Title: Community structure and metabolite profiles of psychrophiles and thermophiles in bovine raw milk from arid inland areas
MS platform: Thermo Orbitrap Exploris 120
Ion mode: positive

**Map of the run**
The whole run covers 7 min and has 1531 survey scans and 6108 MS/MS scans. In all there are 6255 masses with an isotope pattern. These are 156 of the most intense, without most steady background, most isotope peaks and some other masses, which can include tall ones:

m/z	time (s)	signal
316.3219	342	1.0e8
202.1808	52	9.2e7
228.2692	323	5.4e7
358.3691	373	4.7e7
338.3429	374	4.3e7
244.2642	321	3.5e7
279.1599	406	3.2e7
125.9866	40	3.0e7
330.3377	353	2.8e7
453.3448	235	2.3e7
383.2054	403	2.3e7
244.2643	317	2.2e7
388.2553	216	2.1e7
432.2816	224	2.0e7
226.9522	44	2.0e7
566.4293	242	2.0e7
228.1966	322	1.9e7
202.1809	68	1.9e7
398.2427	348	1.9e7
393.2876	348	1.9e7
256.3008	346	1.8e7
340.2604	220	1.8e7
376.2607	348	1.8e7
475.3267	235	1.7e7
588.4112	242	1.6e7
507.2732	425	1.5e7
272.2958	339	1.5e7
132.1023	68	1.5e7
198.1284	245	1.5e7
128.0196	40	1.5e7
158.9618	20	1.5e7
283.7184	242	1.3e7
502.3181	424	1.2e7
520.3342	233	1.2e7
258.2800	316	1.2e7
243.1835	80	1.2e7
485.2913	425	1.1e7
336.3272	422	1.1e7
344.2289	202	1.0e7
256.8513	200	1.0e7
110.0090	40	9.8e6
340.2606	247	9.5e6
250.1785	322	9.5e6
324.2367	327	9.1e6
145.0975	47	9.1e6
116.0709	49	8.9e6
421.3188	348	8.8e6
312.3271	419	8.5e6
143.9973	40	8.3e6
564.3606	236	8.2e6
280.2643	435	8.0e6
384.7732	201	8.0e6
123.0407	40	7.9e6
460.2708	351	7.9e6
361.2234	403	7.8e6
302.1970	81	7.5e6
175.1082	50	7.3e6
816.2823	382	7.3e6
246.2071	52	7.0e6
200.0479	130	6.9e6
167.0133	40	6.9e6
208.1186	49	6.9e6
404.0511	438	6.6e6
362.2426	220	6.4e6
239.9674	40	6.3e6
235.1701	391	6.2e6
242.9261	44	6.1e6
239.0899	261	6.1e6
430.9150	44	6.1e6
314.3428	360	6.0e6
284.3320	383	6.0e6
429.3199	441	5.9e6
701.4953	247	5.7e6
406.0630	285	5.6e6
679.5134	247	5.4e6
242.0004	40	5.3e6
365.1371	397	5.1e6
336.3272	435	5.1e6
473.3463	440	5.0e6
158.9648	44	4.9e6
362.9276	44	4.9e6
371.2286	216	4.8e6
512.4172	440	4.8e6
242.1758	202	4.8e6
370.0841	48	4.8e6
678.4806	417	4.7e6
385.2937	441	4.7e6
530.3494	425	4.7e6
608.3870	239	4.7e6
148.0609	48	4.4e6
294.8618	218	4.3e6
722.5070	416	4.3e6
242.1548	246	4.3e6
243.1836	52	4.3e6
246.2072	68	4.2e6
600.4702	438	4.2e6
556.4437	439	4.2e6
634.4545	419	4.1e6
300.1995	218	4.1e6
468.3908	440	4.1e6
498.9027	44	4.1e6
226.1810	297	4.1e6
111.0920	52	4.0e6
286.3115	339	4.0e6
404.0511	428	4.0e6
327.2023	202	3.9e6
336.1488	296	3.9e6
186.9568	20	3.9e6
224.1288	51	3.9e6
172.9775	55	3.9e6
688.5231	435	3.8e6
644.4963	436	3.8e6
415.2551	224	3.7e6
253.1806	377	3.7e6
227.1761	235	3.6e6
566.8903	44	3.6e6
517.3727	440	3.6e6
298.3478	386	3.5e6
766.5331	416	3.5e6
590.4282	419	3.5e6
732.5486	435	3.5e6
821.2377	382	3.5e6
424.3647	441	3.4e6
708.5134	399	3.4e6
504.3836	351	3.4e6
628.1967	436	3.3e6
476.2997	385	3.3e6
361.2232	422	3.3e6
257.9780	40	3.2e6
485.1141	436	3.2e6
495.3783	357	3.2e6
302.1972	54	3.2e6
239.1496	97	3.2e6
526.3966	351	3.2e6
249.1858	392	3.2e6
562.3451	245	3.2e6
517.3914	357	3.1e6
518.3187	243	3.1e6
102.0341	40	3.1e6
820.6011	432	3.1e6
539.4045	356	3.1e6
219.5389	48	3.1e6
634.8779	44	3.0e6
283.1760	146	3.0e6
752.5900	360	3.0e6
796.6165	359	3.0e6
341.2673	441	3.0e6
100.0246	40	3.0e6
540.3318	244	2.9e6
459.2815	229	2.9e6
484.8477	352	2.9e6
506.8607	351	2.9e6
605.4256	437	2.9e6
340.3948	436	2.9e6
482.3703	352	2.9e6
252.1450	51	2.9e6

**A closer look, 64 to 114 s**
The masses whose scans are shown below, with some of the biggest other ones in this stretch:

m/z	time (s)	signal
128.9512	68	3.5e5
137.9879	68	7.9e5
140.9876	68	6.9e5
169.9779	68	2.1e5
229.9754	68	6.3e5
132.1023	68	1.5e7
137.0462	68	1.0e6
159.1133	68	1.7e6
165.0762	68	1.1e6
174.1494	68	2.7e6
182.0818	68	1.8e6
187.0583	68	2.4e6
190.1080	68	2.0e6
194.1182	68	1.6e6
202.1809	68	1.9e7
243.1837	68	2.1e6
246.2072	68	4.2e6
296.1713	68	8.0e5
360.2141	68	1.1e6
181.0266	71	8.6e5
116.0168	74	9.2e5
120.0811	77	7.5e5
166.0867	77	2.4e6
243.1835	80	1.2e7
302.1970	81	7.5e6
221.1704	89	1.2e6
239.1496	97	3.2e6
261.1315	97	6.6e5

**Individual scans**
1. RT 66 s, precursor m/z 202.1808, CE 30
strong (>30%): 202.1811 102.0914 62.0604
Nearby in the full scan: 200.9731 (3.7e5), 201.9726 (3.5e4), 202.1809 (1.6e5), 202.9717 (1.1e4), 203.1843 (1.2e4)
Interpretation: [M+H]+ of C11H23NO2; best candidate, uncertain: 4-Hydroxy-1-(2-hydroxyethyl)-2,2,6,6-tetramethylpiperidine, CC1(C)CC(O)CC(C)(C)N1CCO. Estimated probability 0.70.
Chance of each structure for C11H23NO2 [M+H]+: 0.70 4-Hydroxy-1-(2-hydroxyethyl)-2,2,6,6-tetramethylpiperidine, CC1(C)CC(O)CC(C)(C)N1CCO; 0.30 other
Annotated peaks: 62.0604: C2H8NO+; 102.0914: C5H12NO+; 202.1811: C11H24NO2+ (precursor)

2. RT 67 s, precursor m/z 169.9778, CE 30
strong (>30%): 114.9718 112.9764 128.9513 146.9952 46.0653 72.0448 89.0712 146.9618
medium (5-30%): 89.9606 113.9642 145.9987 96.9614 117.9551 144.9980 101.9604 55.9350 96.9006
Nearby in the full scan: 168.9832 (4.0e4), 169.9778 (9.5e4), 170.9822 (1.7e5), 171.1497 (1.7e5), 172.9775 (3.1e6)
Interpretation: Reads as inorganic or metal-containing ion. Estimated probability 0.80. The spectrum may be mixed.

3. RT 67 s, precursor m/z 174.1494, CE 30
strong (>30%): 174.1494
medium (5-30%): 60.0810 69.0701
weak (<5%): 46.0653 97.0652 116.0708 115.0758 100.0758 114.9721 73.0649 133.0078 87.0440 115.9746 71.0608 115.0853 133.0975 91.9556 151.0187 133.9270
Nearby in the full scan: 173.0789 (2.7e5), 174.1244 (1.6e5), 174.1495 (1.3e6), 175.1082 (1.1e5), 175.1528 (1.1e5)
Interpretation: Composition C9H20NO2+; not identified further. Estimated probability 1.00.
Chance of each structure: 0.21 Muscarine, CC1OC(C[N+](C)(C)C)CC1O as [M]+; 0.03 5-carboxypentyl(trimethyl)azanium, C[N+](C)(C)CCCCCC(=O)O as [M]+; 0.03 CC(CCCC(=O)[O-])[N+](C)(C)C as [M+H]+ (in silico); 0.73 other
Annotated peaks: 46.0653: C2H8N+; 60.0810: C3H10N+; 69.0701: C5H9+; 73.0649: C4H9O+; 87.0440: C4H7O2+ (loss of C5H13N); 97.0652: C6H9O+; 100.0758: C5H10NO+ (loss of C4H10O); 115.0758: C6H11O2+ (loss of C3H9N); 116.0708: C5H10NO2+ (loss of C4H10); 174.1494: C9H20NO2+ (precursor)

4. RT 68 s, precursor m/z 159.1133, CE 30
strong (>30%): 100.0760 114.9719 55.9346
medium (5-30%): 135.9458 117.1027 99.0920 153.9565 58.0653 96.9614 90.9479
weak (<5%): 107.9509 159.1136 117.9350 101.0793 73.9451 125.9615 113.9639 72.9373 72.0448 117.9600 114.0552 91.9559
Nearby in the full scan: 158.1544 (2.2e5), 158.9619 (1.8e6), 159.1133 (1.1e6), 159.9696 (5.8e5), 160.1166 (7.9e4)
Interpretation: [M+H]+ of C7H14N2O2; a weak lead is N-(3-acetamidopropyl)acetamide, CC(=O)NCCCNC(C)=O or something close to it. Some main peaks are unassigned, so the spectrum may be mixed. The spectrum may be mixed.

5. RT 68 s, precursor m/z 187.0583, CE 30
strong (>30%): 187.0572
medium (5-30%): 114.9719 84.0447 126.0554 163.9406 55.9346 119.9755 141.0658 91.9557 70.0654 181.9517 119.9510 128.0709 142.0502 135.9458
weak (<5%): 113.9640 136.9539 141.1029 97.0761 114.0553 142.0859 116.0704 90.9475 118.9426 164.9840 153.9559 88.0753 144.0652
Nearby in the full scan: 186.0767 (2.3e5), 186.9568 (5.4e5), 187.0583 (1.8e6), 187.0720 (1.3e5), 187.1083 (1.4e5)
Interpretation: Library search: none. No confident formula. Low-mass fragments fit 142.0502 C6H8NO3+, 141.0658 C6H9N2O2+, 114.0553 C5H8NO2+, 84.0447 C4H6NO+. Often a marker: 84.0447 (glutamate or glutamine fragment); isomers are possible.

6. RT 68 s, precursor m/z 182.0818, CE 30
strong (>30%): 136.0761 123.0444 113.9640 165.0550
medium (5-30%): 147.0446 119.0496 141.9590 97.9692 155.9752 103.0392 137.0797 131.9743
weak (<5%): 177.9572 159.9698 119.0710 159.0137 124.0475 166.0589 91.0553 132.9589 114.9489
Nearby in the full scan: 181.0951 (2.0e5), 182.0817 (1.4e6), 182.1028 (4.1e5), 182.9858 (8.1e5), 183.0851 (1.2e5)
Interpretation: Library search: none. No confident formula. Losses from the precursor: NH3 to 165.0550, H2O + NH3 to 147.0446, CH2O2 to 136.0761. Low-mass fragments fit 136.0761 C8H10NO+, 123.0444 C7H7O2+, 103.0392 C4H7O3+. Often a marker: 136.0761 (tyrosine immonium); isomers are possible.

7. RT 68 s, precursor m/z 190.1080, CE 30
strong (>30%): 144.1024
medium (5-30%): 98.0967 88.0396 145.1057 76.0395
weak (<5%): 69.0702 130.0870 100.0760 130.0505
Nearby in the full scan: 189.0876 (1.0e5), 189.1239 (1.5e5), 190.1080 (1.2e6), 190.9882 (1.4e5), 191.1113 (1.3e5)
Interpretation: Composition C8H16NO4+; not identified further. Estimated probability 1.00.
Annotated peaks: 69.0702: C5H9+; 76.0395: C2H6NO2+; 88.0396: C3H6NO2+; 98.0967: C6H12N+ (loss of C2H4O4); 144.1024: C7H14NO2+ (loss of CH2O2)

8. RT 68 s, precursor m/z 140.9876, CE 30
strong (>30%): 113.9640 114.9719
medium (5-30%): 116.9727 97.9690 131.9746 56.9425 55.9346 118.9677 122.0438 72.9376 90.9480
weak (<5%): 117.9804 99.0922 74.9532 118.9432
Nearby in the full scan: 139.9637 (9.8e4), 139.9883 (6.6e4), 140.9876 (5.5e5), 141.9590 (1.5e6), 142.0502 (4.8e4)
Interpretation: Reads as inorganic or metal-containing ion. Estimated probability 0.80.

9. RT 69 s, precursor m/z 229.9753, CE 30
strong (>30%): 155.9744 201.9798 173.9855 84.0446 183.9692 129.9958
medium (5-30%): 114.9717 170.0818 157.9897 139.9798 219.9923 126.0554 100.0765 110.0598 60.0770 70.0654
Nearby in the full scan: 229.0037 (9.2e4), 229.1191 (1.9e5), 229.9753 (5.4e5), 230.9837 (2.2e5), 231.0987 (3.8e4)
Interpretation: Reads as inorganic or metal-containing ion. Estimated probability 0.80.

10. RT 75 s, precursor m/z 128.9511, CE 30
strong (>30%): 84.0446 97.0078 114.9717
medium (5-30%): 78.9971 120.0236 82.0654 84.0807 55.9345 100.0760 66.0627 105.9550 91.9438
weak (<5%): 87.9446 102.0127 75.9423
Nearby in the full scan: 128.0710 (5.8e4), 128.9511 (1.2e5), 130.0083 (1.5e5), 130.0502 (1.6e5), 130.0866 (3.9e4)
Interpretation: Tentative composition C2H3Cl2O2+. The call may need more than this one scan. Some main peaks are unassigned, so the spectrum may be mixed.

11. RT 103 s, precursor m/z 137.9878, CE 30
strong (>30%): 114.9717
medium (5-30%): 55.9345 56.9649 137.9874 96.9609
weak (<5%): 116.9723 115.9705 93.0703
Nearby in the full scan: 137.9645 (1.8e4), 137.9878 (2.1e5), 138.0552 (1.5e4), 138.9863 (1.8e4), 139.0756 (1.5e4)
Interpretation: Reads as inorganic or metal-containing ion. Estimated probability 0.80.

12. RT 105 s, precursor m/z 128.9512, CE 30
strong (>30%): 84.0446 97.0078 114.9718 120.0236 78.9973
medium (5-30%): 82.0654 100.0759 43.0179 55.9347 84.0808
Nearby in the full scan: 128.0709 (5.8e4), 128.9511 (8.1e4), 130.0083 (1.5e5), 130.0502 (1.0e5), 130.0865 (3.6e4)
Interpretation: Tentative composition C2H3Cl2O2+. The call may need more than this one scan. Some main peaks are unassigned, so the spectrum may be mixed.

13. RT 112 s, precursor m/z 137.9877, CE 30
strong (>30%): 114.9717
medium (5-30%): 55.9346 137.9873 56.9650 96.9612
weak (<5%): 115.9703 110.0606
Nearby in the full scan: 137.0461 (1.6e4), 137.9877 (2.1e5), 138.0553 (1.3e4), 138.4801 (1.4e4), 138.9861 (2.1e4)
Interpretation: Reads as inorganic or metal-containing ion. Estimated probability 0.80.

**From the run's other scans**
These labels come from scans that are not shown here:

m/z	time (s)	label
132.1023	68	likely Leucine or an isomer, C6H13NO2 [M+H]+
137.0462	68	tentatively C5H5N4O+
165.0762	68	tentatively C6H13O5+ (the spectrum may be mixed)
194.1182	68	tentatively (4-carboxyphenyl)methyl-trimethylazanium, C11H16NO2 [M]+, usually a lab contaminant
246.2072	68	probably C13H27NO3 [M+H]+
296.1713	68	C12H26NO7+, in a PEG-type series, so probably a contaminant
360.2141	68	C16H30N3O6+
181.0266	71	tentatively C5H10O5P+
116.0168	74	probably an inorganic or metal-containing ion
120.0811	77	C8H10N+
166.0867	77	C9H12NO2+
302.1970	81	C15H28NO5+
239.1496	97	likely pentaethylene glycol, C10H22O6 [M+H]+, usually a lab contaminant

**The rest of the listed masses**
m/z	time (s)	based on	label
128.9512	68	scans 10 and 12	tentatively C2H3Cl2O2+ (the spectrum may be mixed)
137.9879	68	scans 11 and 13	probably an inorganic or metal-containing ion
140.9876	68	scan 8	probably an inorganic or metal-containing ion
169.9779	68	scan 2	probably an inorganic or metal-containing ion
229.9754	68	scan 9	probably an inorganic or metal-containing ion
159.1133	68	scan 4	tentatively N-(3-acetamidopropyl)acetamide or an isomer, C7H14N2O2 [M+H]+ (the spectrum may be mixed)
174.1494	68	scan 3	C9H20NO2+
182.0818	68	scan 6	unassigned
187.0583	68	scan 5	unassigned
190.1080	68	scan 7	C8H16NO4+
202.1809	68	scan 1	tentatively 4-Hydroxy-1-(2-hydroxyethyl)-2,2,6,6-tetramethylpiperidine, C11H23NO2 [M+H]+, usually a lab contaminant
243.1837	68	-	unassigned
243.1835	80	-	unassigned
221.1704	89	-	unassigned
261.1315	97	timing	probably [M+Na]+ of the molecule that gives 239.1496 (likely pentaethylene glycol), usually a lab contaminant

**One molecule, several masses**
- At 97 s, 2 masses probably come from one molecule, likely pentaethylene glycol (C10H22O6), usually a lab contaminant: 239.1496 [M+H]+ and 261.1315 [M+Na]+.